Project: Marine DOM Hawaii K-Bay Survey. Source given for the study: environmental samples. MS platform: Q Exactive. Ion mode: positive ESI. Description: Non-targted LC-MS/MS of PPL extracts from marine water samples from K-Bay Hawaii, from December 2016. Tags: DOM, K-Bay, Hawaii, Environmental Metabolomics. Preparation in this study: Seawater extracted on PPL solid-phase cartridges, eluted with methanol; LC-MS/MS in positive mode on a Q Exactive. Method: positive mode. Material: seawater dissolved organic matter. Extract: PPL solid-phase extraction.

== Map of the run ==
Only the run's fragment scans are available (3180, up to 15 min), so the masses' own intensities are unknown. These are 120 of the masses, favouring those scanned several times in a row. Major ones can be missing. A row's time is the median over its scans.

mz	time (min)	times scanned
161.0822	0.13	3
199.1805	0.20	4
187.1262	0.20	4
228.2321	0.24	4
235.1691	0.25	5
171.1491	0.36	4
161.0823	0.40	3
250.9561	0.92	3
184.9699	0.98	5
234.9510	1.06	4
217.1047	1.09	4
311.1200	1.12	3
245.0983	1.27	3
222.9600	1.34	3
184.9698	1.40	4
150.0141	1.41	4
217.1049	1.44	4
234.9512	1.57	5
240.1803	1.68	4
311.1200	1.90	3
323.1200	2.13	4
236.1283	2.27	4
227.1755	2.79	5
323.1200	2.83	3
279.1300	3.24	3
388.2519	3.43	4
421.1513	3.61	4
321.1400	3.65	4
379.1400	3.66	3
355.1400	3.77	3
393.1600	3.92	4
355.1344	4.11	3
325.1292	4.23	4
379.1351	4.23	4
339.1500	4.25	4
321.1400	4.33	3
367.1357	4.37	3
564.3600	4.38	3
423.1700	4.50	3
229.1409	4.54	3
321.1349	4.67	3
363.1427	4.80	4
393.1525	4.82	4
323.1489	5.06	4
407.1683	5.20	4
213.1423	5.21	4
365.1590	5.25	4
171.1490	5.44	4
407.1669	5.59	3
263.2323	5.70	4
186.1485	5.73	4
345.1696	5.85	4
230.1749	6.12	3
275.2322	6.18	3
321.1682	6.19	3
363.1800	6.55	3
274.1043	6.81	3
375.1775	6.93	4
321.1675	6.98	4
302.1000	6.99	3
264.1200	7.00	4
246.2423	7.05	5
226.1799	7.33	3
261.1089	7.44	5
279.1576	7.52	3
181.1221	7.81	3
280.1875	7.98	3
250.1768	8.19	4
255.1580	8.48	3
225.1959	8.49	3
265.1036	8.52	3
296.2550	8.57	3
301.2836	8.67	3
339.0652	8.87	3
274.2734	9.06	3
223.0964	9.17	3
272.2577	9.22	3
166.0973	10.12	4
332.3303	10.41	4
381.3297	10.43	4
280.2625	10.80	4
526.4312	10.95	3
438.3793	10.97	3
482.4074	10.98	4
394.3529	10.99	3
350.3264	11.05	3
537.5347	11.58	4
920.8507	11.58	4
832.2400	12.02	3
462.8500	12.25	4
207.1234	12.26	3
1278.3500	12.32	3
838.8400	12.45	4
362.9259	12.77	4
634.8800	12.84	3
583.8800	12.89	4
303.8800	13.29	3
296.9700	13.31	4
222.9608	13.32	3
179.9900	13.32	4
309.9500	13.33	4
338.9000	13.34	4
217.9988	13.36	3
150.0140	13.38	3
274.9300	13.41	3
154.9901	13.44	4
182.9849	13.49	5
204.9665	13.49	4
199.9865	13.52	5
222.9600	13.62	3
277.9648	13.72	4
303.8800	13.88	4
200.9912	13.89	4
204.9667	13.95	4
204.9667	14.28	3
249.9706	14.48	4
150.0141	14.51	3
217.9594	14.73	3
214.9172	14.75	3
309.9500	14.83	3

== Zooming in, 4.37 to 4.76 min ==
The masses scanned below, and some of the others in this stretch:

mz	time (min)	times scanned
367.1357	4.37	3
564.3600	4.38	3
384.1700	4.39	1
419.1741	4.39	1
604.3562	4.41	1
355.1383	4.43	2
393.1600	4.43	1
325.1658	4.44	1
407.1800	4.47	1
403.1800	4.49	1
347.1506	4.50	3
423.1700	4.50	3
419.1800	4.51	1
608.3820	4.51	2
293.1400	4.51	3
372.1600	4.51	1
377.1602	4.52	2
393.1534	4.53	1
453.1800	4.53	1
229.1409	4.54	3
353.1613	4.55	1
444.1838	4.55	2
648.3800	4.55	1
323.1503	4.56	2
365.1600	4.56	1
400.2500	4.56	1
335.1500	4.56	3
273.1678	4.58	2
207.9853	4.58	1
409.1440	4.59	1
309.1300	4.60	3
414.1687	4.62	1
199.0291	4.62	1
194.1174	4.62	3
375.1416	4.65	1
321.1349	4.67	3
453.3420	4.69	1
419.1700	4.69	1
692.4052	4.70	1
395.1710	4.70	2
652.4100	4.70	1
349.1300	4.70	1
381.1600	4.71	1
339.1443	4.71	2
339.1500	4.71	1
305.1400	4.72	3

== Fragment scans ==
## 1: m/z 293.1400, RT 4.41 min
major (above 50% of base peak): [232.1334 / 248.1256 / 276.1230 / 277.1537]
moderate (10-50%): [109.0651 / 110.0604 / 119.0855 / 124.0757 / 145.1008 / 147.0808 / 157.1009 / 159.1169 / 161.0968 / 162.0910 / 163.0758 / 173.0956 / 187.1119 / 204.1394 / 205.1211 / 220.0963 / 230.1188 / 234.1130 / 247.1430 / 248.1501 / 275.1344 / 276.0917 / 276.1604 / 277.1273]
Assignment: Probably not a sample metabolite as such: calcium adduct ion, CaC13H23N3O2+. (p = 0.56)

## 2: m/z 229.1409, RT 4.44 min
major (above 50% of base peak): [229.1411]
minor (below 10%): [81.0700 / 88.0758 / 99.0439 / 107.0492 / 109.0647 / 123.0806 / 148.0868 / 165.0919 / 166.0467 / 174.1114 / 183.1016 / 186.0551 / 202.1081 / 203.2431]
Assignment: Ion formula C10H22NaO4+; adduct and structure open. Another ion of the same compound would help confirm this.

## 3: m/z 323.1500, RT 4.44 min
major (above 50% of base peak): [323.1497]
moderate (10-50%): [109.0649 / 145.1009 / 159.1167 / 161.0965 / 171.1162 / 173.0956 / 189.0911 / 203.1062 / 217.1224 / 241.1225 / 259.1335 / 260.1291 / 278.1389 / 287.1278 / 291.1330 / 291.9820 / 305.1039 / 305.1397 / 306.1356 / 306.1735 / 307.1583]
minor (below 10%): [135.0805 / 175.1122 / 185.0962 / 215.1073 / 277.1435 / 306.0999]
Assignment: Probably not a sample metabolite as such: calcium adduct ion, CaC14H28O4Na+. (p = 0.55)

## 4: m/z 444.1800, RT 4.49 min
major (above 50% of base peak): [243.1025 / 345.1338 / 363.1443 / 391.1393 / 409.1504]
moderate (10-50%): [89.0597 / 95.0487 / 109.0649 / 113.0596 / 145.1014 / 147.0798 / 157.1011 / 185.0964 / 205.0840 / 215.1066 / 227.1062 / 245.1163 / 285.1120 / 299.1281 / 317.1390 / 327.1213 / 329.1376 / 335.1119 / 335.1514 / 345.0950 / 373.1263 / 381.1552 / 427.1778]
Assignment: By mass alone: 157.1011 C12H13+, 145.1014 C11H13+, 109.0649 C7H9O+, 89.0597 C4H9O2+. Possible markers: 89.0597 (polyethylene glycol unit).

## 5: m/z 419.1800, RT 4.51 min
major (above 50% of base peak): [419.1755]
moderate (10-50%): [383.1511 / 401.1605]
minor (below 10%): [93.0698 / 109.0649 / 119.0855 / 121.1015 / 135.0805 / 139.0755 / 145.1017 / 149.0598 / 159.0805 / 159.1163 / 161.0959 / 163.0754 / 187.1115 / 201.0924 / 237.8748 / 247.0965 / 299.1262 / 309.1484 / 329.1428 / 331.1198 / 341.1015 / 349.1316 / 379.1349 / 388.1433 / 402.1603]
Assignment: By mass alone: 159.1163 C12H15+, 145.1017 C11H13+, 135.0805 C9H11O+, 121.1015 C9H13+, 119.0855 C9H11+, 109.0649 C7H9O+, 93.0698 C7H9+.

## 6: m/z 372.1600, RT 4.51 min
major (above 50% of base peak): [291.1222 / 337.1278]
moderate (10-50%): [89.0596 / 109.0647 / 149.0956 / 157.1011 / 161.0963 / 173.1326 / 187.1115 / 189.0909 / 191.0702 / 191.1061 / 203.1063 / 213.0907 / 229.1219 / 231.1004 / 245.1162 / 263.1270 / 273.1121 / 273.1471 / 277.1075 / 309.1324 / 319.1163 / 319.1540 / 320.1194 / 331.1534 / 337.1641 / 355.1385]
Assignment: Probably not a sample metabolite as such: calcium adduct ion, CaC12H32N2O6S+. (p = 0.81)

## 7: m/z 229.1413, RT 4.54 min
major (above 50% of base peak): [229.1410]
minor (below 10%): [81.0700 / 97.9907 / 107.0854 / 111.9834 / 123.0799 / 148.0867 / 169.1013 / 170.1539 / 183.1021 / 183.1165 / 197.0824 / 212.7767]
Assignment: Best ion formula, uncertain: C10H22NaO4+. Another ion of the same compound would help confirm this.

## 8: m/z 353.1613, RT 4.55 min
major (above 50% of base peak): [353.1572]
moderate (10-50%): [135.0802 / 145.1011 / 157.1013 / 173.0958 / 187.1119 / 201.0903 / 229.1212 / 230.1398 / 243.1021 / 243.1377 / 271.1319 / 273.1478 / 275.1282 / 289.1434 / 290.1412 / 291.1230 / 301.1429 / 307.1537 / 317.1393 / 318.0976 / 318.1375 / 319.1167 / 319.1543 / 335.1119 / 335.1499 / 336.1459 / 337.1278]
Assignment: Probably not a sample metabolite as such: calcium adduct ion, CaC15H30O5Na+. (p = 0.64)

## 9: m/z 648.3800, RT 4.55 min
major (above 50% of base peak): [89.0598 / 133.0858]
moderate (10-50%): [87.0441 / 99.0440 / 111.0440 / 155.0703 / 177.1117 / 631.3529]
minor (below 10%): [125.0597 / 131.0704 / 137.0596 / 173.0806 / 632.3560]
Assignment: C28H58NO15+; most likely C28H54O15 as [M+NH4]+. No structure assigned. (p = 0.96).
Peak assignments:
87.0441 C4H7O2+
89.0598 C4H9O2+
99.0440 C5H7O2+
111.0440 C6H7O2+
125.0597 C7H9O2+
131.0704 C6H11O3+
133.0858 C6H13O3+
137.0596 C8H9O2+
155.0703 C8H11O3+
173.0806 C8H13O4+
177.1117 C8H17O4+
631.3529 C28H55O15+
Ranked candidates for C28H54O15 [M+NH4]+:
OCCOCCOCCOCCOCCOCCOC1COC2C(OCCOCCOCCOCCOCCO)COC12 (in silico): 14%
something else: 86%

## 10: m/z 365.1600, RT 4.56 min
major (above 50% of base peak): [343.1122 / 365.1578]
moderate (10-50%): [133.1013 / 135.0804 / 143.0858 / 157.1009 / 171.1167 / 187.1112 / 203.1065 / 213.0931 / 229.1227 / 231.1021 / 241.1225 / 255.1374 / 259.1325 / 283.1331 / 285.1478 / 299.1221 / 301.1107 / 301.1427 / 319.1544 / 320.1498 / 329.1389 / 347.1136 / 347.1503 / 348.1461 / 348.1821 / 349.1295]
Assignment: C19H25O7+; most likely C19H24O7 as [M+H]+. No structure assigned. (p = 0.76).
Peak assignments:
133.1013 C10H13+
135.0804 C9H11O+
143.0858 C11H11+
157.1009 C12H13+
171.1167 C13H15+
187.1112 C13H15O+
203.1065 C13H15O2+
229.1227 C15H17O2+
231.1021 C14H15O3+
241.1225 C16H17O2+
255.1374 C17H19O2+
259.1325 C16H19O3+
283.1331 C18H19O3+
285.1478 C18H21O3+
301.1427 C18H21O4+
319.1544 C18H23O5+
329.1389 C19H21O5+
347.1503 C19H23O6+
349.1295 C18H21O7+
365.1578 precursor

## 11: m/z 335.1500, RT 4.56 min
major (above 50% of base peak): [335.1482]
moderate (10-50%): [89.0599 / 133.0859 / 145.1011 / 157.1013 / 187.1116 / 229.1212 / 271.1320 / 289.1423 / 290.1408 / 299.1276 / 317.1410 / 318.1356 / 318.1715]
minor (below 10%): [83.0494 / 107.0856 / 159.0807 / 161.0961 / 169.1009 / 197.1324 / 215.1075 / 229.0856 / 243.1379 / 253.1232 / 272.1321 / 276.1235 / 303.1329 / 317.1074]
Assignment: Best ion formula, uncertain: C18H23O6+. (p = 0.72).
Peak assignments:
83.0494 C5H7O+
89.0599 C4H9O2+
107.0856 C8H11+
133.0859 C6H13O3+
145.1011 C11H13+
157.1013 C12H13+
159.0807 C11H11O+
161.0961 C11H13O+
169.1009 C13H13+
187.1116 C13H15O+
197.1324 C15H17+
215.1075 C14H15O2+
229.0856 C14H13O3+
229.1212 C15H17O2+
243.1379 C16H19O2+
253.1232 C17H17O2+
271.1320 C17H19O3+
289.1423 C17H21O4+
299.1276 C18H19O4+
335.1482 precursor

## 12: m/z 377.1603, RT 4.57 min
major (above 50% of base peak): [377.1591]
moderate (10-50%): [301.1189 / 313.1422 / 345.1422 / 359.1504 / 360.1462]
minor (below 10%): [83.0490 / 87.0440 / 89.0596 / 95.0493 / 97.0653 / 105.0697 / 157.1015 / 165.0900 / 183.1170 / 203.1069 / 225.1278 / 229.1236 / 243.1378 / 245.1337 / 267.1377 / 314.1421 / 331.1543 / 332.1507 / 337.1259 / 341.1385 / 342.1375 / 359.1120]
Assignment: Tentatively Ailanthone, C=C1C(O)C2(O)OCC34C(CC5C(C)=CC(=O)C(O)C5(C)C23)OC(=O)CC14 or a related isomer (C20H24O7, [M+H]+). This scan alone may not settle the call. (p = 0.57).
Peak assignments:
83.0490 C5H7O+
87.0440 C4H7O2+
89.0596 C4H9O2+
95.0493 C6H7O+
97.0653 C6H9O+
105.0697 C8H9+
157.1015 C12H13+
183.1170 C14H15+
203.1069 C13H15O2+
225.1278 C16H17O+
243.1378 C16H19O2+
245.1337 C19H17+
267.1377 C18H19O2+
313.1422 C19H21O4+
331.1543 C19H23O5+
341.1385 C20H21O5+
359.1504 C20H23O6+
377.1591 precursor
Ranked candidates for C20H24O7 [M+H]+:
Ailanthone, C=C1C(O)C2(O)OCC34C(CC5C(C)=CC(=O)C(O)C5(C)C23)OC(=O)CC14: 35%
Shinjudilactone, CC1=CC(=O)C(O)C2(C)C1CC1OC(=O)CC3C(C)C4(O)C(=O)OCC13C42: 6%
something else: 59%

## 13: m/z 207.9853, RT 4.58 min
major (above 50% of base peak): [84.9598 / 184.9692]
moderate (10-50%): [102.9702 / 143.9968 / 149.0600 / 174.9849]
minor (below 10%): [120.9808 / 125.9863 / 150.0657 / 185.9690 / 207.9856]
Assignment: Likely inorganic or metal-containing ion. (p = 0.80)

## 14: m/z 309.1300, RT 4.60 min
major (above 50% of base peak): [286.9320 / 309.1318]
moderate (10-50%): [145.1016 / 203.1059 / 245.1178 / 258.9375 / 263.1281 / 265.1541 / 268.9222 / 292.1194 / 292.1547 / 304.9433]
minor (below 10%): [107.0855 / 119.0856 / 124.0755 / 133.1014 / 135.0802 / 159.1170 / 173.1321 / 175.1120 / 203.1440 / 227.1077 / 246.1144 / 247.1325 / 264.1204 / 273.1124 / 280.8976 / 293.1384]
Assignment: By mass alone: 159.1170 C12H15+, 145.1016 C11H13+, 133.1014 C10H13+, 119.0856 C9H11+, 107.0855 C8H11+.

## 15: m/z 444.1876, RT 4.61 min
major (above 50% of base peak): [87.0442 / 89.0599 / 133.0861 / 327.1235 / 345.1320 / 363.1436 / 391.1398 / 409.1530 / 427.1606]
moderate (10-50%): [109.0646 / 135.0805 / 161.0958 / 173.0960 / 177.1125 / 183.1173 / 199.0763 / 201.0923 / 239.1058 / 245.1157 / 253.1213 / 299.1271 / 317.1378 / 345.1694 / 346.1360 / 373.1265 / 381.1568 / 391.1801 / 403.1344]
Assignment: Best ion formula, uncertain: C20H30NO10+. This scan alone may not settle the call. (p = 0.72).
Peak assignments:
87.0442 C4H7O2+
89.0599 C4H9O2+
109.0646 C7H9O+
133.0861 C6H13O3+
135.0805 C9H11O+
161.0958 C11H13O+
173.0960 C12H13O+
177.1125 C8H17O4+
183.1173 C14H15+
199.0763 C13H11O2+
239.1058 C16H15O2+
253.1213 C17H17O2+
299.1271 C18H19O4+
317.1378 C18H21O5+
327.1235 C19H19O5+
345.1320 C19H21O6+
363.1436 C19H23O7+
373.1265 C20H21O7+
391.1398 C20H23O8+
427.1606 C20H27O10+

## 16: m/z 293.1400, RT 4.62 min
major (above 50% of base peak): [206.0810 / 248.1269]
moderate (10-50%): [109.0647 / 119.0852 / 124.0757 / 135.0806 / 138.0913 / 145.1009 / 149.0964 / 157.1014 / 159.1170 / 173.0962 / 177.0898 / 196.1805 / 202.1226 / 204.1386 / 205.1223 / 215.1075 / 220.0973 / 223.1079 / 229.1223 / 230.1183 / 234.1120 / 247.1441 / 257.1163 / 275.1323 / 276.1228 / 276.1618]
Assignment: By mass alone: 159.1170 C12H15+, 157.1014 C12H13+, 149.0964 C10H13O+, 145.1009 C11H13+, 138.0913 C8H12NO+, 135.0806 C9H11O+, 124.0757 C7H10NO+, 119.0852 C9H11+, 109.0647 C7H9O+.

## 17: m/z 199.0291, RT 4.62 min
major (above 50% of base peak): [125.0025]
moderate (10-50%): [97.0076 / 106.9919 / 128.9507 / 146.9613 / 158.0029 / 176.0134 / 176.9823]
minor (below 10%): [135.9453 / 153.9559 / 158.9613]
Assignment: Likely inorganic or metal-containing ion. This scan alone may not settle the call. (p = 0.78)

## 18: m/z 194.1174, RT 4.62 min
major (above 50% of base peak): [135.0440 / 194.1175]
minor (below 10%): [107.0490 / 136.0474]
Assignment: Ion formula C11H16NO2+; adduct and structure open. (p = 0.99).
Peak assignments:
107.0490 C7H7O+
135.0440 C8H7O2+
194.1175 precursor

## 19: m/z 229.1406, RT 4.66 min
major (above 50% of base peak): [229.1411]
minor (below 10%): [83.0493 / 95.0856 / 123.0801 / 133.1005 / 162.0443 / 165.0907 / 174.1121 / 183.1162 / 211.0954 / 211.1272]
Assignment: Ion formula C10H22NaO4+; adduct and structure open. Another ion of the same compound would help confirm this.

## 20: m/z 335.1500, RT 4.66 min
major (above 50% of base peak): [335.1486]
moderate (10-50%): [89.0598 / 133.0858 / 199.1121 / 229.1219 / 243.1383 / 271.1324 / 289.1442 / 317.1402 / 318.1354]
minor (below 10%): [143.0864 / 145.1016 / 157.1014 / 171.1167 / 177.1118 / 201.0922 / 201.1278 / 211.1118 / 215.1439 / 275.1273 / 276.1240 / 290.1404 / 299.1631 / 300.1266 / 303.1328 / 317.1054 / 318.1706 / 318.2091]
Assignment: Best ion formula, uncertain: C18H23O6+. (p = 0.72).
Peak assignments:
89.0598 C4H9O2+
133.0858 C6H13O3+
143.0864 C11H11+
145.1016 C11H13+
157.1014 C12H13+
171.1167 C13H15+
177.1118 C8H17O4+
199.1121 C14H15O+
201.1278 C14H17O+
211.1118 C15H15O+
215.1439 C15H19O+
229.1219 C15H17O2+
243.1383 C16H19O2+
271.1324 C17H19O3+
275.1273 C16H19O4+
289.1442 C17H21O4+
335.1486 precursor

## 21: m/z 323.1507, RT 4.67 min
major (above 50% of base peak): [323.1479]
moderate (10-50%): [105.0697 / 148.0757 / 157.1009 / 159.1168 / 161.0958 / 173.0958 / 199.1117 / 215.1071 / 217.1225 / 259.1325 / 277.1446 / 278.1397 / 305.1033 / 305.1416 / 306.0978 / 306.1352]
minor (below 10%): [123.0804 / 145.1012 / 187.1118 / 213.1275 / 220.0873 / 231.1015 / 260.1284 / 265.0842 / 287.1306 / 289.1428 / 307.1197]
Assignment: Probably not a sample metabolite as such: calcium adduct ion, CaC14H28O4Na+. (p = 0.58)

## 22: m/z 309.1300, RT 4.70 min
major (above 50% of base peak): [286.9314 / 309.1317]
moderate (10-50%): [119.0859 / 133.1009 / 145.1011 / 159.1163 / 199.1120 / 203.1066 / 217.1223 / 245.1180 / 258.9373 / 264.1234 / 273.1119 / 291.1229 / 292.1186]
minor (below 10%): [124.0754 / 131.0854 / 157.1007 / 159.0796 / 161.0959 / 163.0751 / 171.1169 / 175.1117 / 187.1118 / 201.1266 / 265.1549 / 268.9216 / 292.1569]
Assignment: By mass alone: 171.1169 C13H15+, 159.1163 C12H15+, 157.1007 C12H13+, 145.1011 C11H13+, 133.1009 C10H13+, 131.0854 C10H11+, 119.0859 C9H11+.

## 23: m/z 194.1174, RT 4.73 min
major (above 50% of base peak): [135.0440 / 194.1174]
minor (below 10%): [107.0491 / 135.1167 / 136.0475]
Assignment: Ion formula C11H16NO2+; adduct and structure open. (p = 0.99).
Peak assignments:
107.0491 C7H7O+
135.0440 C8H7O2+
135.1167 C10H15+
194.1174 precursor

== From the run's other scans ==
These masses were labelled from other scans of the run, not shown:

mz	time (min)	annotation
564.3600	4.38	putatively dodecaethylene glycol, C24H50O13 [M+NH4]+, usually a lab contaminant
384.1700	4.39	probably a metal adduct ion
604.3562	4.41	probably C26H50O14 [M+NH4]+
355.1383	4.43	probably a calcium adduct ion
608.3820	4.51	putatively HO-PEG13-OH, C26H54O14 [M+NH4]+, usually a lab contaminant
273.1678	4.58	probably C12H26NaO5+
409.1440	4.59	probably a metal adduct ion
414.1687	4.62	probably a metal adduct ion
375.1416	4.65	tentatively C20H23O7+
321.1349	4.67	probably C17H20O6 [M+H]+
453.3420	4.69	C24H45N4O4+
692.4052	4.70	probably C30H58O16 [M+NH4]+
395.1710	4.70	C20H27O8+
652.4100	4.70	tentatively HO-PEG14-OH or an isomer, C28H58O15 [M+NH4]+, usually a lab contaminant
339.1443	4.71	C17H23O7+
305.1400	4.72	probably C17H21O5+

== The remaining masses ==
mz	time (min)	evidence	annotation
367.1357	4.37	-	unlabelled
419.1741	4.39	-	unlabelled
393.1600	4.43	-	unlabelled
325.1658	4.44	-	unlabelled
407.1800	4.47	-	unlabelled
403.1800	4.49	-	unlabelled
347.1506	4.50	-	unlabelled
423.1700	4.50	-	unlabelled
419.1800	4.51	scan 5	unlabelled
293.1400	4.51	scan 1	probably a calcium adduct ion
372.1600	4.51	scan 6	probably a calcium adduct ion
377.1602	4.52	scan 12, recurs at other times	tentatively Ailanthone or an isomer, C20H24O7 [M+H]+ (perhaps background, or a peak's tail)
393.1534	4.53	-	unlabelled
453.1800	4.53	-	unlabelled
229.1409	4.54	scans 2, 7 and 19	probably C10H22NaO4+
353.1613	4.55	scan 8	probably a calcium adduct ion
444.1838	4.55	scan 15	tentatively C20H30NO10+
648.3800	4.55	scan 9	probably C28H54O15 [M+NH4]+
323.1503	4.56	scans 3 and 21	probably a calcium adduct ion
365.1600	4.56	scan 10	probably C19H24O7 [M+H]+
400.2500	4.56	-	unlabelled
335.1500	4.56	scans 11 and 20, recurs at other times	tentatively C18H23O6+ (perhaps background, or a peak's tail)
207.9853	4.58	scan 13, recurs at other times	probably an inorganic or metal-containing ion (perhaps background, or a peak's tail)
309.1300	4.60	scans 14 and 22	unlabelled
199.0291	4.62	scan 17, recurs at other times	probably an inorganic or metal-containing ion (perhaps background, or a peak's tail)
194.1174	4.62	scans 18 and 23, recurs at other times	C11H16NO2+ (perhaps background, or a peak's tail)
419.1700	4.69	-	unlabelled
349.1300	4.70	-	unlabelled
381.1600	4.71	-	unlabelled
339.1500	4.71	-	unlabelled